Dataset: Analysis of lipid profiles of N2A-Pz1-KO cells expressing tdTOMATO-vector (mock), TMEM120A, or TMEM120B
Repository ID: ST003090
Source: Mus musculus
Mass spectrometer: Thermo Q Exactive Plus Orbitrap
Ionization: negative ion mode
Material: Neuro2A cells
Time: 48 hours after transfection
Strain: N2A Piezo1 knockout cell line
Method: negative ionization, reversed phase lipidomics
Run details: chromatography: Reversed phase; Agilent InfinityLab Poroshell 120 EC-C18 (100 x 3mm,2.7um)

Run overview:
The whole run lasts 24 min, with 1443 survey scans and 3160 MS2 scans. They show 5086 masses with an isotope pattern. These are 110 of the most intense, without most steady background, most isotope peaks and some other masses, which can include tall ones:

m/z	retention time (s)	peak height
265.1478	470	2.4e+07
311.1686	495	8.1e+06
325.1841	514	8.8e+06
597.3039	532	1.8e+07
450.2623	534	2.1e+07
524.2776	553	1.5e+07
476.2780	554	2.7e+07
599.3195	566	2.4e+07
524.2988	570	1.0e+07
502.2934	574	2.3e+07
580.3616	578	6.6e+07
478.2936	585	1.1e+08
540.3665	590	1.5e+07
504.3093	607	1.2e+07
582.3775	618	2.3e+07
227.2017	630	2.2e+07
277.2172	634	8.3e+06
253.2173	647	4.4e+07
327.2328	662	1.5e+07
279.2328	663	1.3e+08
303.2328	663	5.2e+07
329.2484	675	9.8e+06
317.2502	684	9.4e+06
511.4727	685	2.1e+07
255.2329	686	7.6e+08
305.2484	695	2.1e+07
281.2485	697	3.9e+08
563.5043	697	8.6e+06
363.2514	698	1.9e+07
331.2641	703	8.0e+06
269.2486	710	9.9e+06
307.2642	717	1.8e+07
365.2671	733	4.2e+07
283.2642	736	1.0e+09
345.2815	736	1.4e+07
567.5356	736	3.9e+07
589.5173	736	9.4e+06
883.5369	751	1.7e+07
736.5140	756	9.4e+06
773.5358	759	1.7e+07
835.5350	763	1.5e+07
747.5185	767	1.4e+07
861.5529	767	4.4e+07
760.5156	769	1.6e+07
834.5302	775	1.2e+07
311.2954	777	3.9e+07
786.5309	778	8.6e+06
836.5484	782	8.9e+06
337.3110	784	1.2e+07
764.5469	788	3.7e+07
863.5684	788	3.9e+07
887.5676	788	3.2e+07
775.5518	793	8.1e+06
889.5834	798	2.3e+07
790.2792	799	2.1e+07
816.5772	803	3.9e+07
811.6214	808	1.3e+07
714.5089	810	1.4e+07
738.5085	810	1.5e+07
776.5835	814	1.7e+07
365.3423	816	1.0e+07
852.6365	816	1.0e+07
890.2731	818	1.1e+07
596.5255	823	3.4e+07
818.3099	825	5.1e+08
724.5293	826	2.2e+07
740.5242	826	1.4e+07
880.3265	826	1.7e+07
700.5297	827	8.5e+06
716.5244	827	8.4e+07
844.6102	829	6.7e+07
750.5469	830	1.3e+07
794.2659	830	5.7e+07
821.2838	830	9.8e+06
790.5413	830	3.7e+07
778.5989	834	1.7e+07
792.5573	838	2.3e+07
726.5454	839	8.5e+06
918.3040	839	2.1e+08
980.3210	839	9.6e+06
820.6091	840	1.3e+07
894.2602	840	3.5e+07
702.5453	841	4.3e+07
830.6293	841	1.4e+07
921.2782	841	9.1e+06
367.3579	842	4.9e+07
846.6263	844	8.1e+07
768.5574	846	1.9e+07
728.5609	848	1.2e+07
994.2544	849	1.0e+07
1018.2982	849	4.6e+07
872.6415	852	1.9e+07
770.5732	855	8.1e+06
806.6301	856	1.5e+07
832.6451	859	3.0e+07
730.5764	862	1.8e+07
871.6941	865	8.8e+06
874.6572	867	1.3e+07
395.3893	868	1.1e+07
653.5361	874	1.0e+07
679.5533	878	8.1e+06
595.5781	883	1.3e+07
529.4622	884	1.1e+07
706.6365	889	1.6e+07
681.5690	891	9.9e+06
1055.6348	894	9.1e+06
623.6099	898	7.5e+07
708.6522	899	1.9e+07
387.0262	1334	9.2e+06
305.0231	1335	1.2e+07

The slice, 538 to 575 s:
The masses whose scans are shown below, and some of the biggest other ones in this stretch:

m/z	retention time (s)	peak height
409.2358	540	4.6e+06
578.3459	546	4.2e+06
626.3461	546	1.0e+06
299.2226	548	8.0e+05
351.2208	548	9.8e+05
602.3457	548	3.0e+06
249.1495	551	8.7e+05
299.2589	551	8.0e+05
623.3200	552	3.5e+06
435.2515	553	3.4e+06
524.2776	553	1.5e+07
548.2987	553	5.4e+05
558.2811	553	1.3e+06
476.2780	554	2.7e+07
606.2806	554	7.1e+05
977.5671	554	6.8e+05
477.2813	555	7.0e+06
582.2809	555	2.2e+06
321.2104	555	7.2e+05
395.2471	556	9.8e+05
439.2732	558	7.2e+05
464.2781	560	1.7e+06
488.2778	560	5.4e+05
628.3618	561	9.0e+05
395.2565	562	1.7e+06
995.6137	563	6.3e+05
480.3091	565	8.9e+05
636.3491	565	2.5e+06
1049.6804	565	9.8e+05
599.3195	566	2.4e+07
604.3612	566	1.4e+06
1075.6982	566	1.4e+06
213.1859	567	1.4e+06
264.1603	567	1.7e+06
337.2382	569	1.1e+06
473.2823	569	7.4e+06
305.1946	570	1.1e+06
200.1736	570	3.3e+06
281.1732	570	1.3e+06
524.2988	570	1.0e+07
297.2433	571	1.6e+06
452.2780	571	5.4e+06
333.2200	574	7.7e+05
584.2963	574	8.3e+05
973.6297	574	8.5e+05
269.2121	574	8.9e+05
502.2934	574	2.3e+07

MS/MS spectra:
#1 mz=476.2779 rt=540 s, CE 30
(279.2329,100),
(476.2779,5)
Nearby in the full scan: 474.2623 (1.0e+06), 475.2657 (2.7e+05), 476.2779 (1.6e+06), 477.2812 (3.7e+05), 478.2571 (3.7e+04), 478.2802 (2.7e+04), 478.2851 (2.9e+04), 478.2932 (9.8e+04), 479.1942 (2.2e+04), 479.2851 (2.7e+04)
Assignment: lysophosphatidylethanolamine; LPE 18:2; C23H44NO7P; [M-H]-.
Peak assignments:
279.2329 C18H31O2-
476.2779 precursor

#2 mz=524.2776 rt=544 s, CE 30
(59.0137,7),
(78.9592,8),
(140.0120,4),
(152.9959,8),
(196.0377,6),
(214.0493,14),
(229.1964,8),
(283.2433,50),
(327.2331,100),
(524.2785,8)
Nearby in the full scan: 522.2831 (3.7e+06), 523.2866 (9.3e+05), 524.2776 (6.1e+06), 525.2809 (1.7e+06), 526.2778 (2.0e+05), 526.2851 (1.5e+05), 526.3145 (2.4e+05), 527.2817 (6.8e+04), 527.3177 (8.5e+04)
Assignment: Lipid: LPE 22:6 (C27H44NO7P, [M-H]-).
Peak assignments:
59.0137 C2H3O2-
78.9592 O3P-
152.9959 C3H6O5P-
196.0377 C5H11NO5P-
214.0493 C5H13NO6P-
229.1964 C17H25-
283.2433 C21H31-
524.2785 precursor

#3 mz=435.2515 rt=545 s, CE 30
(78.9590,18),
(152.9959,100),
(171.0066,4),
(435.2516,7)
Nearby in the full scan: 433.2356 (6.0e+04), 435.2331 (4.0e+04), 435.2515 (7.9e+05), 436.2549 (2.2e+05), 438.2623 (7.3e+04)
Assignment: [M-H]- of LPA 18:1, C21H41O7P; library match, given at the level the spectrum supports. Belongs to lysophosphatidic acid.
Peak assignments:
78.9590 O3P-
152.9959 C3H6O5P-
171.0066 C3H8O6P-
435.2516 precursor

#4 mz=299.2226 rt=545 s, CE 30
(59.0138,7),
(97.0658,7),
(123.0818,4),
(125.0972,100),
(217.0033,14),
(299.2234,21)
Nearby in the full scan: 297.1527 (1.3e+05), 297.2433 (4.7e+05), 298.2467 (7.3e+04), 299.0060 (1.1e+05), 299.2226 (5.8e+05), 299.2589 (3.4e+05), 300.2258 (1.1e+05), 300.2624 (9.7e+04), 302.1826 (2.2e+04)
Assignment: Ion C17H31O4-, likely [M-H]- of C17H32O4; structure open. Estimated probability 0.99.
Peak assignments:
59.0138 C2H3O2-
97.0658 C6H9O-
125.0972 C8H13O-
299.2234 precursor
Possible structures for C17H32O4 [M-H]- (probability):
9-(6-methylheptoxy)-9-oxononanoic acid, CC(C)CCCCCOC(=O)CCCCCCCC(=O)O, p=0.14
9-octoxy-9-oxononanoic acid, CCCCCCCCOC(=O)CCCCCCCC(=O)O (in silico), p=0.07
none of these, p=0.79

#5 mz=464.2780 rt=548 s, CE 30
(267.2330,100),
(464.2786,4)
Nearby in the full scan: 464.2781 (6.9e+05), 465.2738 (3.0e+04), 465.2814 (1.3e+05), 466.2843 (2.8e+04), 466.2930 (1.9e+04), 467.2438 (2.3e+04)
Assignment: lysophosphatidylethanolamine; LPE 17:1; C22H44NO7P; [M-H]-. The chain is known only by its carbons and double bonds.
Peak assignments:
267.2330 C17H31O2-
464.2786 precursor

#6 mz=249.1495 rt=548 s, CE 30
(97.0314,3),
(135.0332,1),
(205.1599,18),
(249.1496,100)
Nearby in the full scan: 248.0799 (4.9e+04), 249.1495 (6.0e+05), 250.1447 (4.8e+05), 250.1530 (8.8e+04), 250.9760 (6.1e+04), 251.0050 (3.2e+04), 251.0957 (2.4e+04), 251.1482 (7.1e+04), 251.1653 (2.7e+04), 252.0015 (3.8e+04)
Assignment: Ion C15H21O3-, likely [M-H]- of C15H22O3; structure open. Estimated probability 0.72.
Peak assignments:
205.1599 C14H21O- loss of CO2
249.1496 precursor
Possible structures for C15H22O3 [M-H]- (probability):
3,5-Di-Tert-Butyl-4-Hydroxybenzoic Acid, CC(C)(C)c1cc(C(=O)O)cc(C(C)(C)C)c1O, p=0.11
3,5-ditert-butyl-2-hydroxybenzoic acid, CC(C)(C)c1cc(C(=O)O)c(O)c(C(C)(C)C)c1, p=0.04
none of these, p=0.85

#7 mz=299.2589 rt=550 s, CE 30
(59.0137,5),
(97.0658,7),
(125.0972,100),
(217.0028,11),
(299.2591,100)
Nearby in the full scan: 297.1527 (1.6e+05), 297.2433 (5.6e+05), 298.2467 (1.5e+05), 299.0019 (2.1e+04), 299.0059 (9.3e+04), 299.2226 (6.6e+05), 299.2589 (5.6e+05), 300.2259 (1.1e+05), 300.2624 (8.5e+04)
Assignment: Ion C18H35O3-, likely [M-H]- of C18H36O3; structure open. Estimated probability 0.96. Likely class: Fatty Acyls.
Peak assignments:
59.0137 C2H3O2-
97.0658 C6H9O-
125.0972 C8H13O-
299.2591 precursor

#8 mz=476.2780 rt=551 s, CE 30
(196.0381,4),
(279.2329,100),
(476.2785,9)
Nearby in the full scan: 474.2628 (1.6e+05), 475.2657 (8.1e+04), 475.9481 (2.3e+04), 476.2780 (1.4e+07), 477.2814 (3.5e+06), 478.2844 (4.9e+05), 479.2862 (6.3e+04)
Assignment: Fragments are those of a lysophosphatidylethanolamine. Mass fits LPE 18:2, C23H44NO7P, as [M-H]-. The chain is known only by its carbons and double bonds.
Peak assignments:
196.0381 C5H11NO5P-
279.2329 C18H31O2-
476.2785 precursor

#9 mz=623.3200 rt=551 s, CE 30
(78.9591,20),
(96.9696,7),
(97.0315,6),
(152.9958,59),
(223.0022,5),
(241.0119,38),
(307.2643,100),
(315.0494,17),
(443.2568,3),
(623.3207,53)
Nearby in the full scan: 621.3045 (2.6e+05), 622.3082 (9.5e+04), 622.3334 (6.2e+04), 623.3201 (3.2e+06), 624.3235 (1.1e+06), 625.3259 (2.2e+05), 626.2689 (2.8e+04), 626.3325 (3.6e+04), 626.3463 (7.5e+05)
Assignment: LPI 20:2, C29H53O12P, [M-H]-; lysophosphatidylinositol by its class-specific fragments.
Peak assignments:
78.9591 O3P-
96.9696 H2O4P-
152.9958 C3H6O5P-
241.0119 C6H10O8P-
307.2643 C20H35O2-
623.3207 precursor

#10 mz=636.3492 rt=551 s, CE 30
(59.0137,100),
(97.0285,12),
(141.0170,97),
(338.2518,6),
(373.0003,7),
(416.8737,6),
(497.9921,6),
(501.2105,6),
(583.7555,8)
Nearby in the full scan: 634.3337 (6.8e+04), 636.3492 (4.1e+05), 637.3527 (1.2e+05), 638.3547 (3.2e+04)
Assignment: Best formula C37H44FN7O2 as [M-H]-; not identified further.
Peak assignments:
59.0137 C2H3O2-
338.2518 C20H33FNO2-

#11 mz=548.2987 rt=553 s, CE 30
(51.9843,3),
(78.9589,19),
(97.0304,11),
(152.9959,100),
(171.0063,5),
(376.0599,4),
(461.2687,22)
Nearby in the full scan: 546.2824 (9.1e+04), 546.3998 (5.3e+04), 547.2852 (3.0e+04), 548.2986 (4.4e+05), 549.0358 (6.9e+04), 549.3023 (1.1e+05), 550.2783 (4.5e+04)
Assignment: Ion C26H47NO9P-, likely [M-H]- of C26H48NO9P; structure open. Estimated probability 0.90. Likely class: Glycerophospholipids.
Peak assignments:
78.9589 O3P-
97.0304 C5H5O2-
152.9959 C3H6O5P-
171.0063 C3H8O6P-
461.2687 C23H42O7P- loss of C3H5NO2

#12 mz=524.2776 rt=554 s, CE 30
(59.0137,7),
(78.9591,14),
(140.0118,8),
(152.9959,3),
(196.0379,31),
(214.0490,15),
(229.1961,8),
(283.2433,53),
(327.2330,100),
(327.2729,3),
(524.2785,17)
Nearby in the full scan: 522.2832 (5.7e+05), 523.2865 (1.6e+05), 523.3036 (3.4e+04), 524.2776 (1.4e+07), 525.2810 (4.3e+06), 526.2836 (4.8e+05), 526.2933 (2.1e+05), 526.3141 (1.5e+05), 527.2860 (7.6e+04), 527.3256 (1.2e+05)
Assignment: LPE 22:6, C27H44NO7P, [M-H]-; lysophosphatidylethanolamine by its class-specific fragments.
Peak assignments:
59.0137 C2H3O2-
78.9591 O3P-
140.0118 C2H7NO4P-
196.0379 C5H11NO5P-
214.0490 C5H13NO6P-
229.1961 C17H25-
283.2433 C21H31-
524.2785 precursor

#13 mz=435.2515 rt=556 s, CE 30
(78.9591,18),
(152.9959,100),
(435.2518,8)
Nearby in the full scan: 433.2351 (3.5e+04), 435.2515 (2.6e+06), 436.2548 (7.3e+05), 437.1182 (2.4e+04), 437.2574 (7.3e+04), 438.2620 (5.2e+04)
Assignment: Lipid LPA 18:1 (C21H41O7P, [M-H]-), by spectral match. Compound class: lysophosphatidic acid.
Peak assignments:
78.9591 O3P-
152.9959 C3H6O5P-
435.2518 precursor

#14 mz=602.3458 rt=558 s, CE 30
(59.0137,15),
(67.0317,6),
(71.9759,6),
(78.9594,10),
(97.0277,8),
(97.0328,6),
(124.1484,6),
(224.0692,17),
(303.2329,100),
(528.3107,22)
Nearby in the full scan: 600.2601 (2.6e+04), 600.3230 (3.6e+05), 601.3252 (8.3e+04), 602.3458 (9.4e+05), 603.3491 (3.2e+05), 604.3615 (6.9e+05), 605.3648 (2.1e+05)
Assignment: The ion is C28H54NNaO9P-. Another ion of the same compound would help confirm this. Estimated probability 0.90.
Peak assignments:
59.0137 C2H3O2-
78.9594 O3P-
97.0277 C3H6NaO2-

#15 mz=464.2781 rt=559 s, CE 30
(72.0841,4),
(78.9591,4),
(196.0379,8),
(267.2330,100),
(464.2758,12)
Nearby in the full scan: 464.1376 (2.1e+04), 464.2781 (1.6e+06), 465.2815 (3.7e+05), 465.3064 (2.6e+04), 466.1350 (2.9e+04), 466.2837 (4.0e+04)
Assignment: Lipid: LPE 17:1 (C22H44NO7P, [M-H]-).
Peak assignments:
196.0379 C5H11NO5P-
267.2330 C17H31O2-
464.2758 precursor

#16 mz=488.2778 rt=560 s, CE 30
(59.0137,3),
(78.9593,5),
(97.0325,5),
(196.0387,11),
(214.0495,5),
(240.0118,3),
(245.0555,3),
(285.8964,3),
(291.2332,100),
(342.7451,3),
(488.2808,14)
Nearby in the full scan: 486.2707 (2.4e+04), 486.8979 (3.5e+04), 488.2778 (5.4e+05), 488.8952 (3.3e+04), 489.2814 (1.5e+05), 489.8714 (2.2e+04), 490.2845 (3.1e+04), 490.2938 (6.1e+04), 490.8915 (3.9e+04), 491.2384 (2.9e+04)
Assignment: Lipid: LPE 19:3 (C24H44NO7P, [M-H]-).
Peak assignments:
78.9593 O3P-
196.0387 C5H11NO5P-
291.2332 C19H31O2-
488.2808 precursor

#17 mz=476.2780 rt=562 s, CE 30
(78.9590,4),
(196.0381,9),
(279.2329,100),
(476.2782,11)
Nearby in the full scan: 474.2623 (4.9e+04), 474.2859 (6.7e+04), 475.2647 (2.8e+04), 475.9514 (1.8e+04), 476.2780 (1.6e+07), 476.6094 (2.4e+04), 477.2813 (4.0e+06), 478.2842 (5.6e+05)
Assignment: Lipid: LPE 18:2 (C23H44NO7P, [M-H]-).
Peak assignments:
196.0381 C5H11NO5P-
279.2329 C18H31O2-
476.2782 precursor

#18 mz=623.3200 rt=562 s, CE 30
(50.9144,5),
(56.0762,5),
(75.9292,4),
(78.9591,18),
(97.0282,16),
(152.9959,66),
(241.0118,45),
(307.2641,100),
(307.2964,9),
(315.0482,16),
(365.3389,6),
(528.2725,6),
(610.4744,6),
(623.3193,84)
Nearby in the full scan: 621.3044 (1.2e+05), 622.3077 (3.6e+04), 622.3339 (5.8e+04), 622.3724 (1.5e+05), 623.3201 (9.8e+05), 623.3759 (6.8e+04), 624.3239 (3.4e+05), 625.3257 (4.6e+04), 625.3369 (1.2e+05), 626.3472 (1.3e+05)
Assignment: [M-H]- of LPI 20:2, C29H53O12P (rule-based lipid annotation).
Peak assignments:
78.9591 O3P-
152.9959 C3H6O5P-
241.0118 C6H10O8P-
307.2641 C20H35O2-
315.0482 C9H16O10P-
623.3193 precursor

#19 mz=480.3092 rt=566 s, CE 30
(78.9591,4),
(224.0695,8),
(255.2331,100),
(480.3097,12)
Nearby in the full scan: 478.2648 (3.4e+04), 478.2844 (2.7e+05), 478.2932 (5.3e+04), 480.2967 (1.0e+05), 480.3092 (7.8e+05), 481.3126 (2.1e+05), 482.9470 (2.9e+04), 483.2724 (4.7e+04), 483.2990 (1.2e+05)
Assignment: Ion C23H47NO7P-, likely [M-H]- of C23H48NO7P; structure open. Estimated probability 0.99.
Peak assignments:
224.0695 C7H15NO5P-
255.2331 C16H31O2-
480.3097 precursor

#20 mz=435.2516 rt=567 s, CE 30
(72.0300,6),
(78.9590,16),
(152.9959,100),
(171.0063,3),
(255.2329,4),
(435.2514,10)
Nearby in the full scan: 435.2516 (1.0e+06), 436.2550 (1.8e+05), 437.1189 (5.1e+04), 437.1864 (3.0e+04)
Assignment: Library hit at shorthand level: LPA 18:1 | C21H41O7P | [M-H]-.
Peak assignments:
78.9590 O3P-
152.9959 C3H6O5P-
171.0063 C3H8O6P-
435.2514 precursor

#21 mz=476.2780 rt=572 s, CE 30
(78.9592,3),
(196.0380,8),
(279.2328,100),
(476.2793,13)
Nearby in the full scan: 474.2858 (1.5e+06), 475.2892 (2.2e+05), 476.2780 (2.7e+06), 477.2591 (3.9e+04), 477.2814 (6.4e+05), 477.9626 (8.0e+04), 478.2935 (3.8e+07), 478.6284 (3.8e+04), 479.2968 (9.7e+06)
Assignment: lysophosphatidylethanolamine; LPE 18:2; C23H44NO7P; [M-H]-.
Peak assignments:
196.0380 C5H11NO5P-
279.2328 C18H31O2-
476.2793 precursor

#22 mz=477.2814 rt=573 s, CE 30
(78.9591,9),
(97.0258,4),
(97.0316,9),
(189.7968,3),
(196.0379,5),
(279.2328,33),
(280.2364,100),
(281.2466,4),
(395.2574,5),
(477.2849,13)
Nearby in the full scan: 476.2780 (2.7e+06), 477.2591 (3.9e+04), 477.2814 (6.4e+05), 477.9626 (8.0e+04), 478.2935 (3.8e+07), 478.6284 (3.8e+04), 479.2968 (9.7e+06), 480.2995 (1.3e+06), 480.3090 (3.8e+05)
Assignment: The ion is C23H43NO7P-. The selected precursor is its M+1 isotope peak.

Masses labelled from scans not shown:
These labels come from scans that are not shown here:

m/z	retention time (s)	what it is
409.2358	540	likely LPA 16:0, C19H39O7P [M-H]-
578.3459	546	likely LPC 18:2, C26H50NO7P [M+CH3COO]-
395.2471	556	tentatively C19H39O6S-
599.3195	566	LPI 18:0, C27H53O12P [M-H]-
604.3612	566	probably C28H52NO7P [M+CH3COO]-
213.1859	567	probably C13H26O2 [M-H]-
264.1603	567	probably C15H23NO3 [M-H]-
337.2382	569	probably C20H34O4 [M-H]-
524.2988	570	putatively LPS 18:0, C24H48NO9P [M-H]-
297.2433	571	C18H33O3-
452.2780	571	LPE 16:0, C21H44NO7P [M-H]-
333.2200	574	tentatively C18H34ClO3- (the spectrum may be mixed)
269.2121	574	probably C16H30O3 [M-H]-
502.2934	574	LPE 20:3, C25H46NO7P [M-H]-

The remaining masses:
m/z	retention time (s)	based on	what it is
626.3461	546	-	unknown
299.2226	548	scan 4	probably C17H32O4 [M-H]-
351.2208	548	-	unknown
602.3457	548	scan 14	probably C28H54NNaO9P-
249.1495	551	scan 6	probably C15H22O3 [M-H]-
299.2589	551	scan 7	probably C18H36O3 [M-H]-
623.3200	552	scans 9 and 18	LPI 20:2, C29H53O12P [M-H]-
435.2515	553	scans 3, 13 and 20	putatively LPA 18:1, C21H41O7P [M-H]-
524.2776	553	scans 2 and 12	LPE 22:6, C27H44NO7P [M-H]-
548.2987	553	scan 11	probably C26H48NO9P [M-H]-
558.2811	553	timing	probably [M-H+CH3COONa]- of the molecule that gives 476.2780 (LPE 18:2)
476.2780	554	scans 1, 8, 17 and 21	LPE 18:2, C23H44NO7P [M-H]-
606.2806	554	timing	probably [M-H+CH3COONa]- of the molecule that gives 524.2776 (LPE 22:6)
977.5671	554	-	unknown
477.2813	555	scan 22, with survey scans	probably an isotope peak of 476.2780
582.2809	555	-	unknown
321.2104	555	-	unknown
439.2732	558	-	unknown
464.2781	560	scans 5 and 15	LPE 17:1, C22H44NO7P [M-H]-
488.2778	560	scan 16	LPE 19:3, C24H44NO7P [M-H]-
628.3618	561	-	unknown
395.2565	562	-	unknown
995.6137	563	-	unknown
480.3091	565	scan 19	probably C23H48NO7P [M-H]-
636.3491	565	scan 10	probably C37H44FN7O2 [M-H]-
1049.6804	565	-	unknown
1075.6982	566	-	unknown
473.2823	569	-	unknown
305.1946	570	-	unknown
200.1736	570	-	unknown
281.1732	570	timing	probably [M-H+HCOONa]- of the molecule that gives 213.1859 (C13H26O2)
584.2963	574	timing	probably [M-H+CH3COONa]- of the molecule that gives 502.2934 (LPE 20:3)
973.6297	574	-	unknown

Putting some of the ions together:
- At 553 s, 2 masses probably come from one molecule, LPE 22:6 (C27H44NO7P): 524.2776 [M-H]- and 606.2806 [M-H+CH3COONa]-.
- At 554 s, 2 masses probably come from one molecule, LPE 18:2 (C23H44NO7P): 476.2780 [M-H]- and 558.2811 [M-H+CH3COONa]-.
- At 567 s, 2 masses probably come from one molecule, C13H26O2: 213.1859 [M-H]- and 281.1732 [M-H+HCOONa]-.
- At 574 s, 2 masses probably come from one molecule, LPE 20:3 (C25H46NO7P): 502.2934 [M-H]- and 584.2963 [M-H+CH3COONa]-.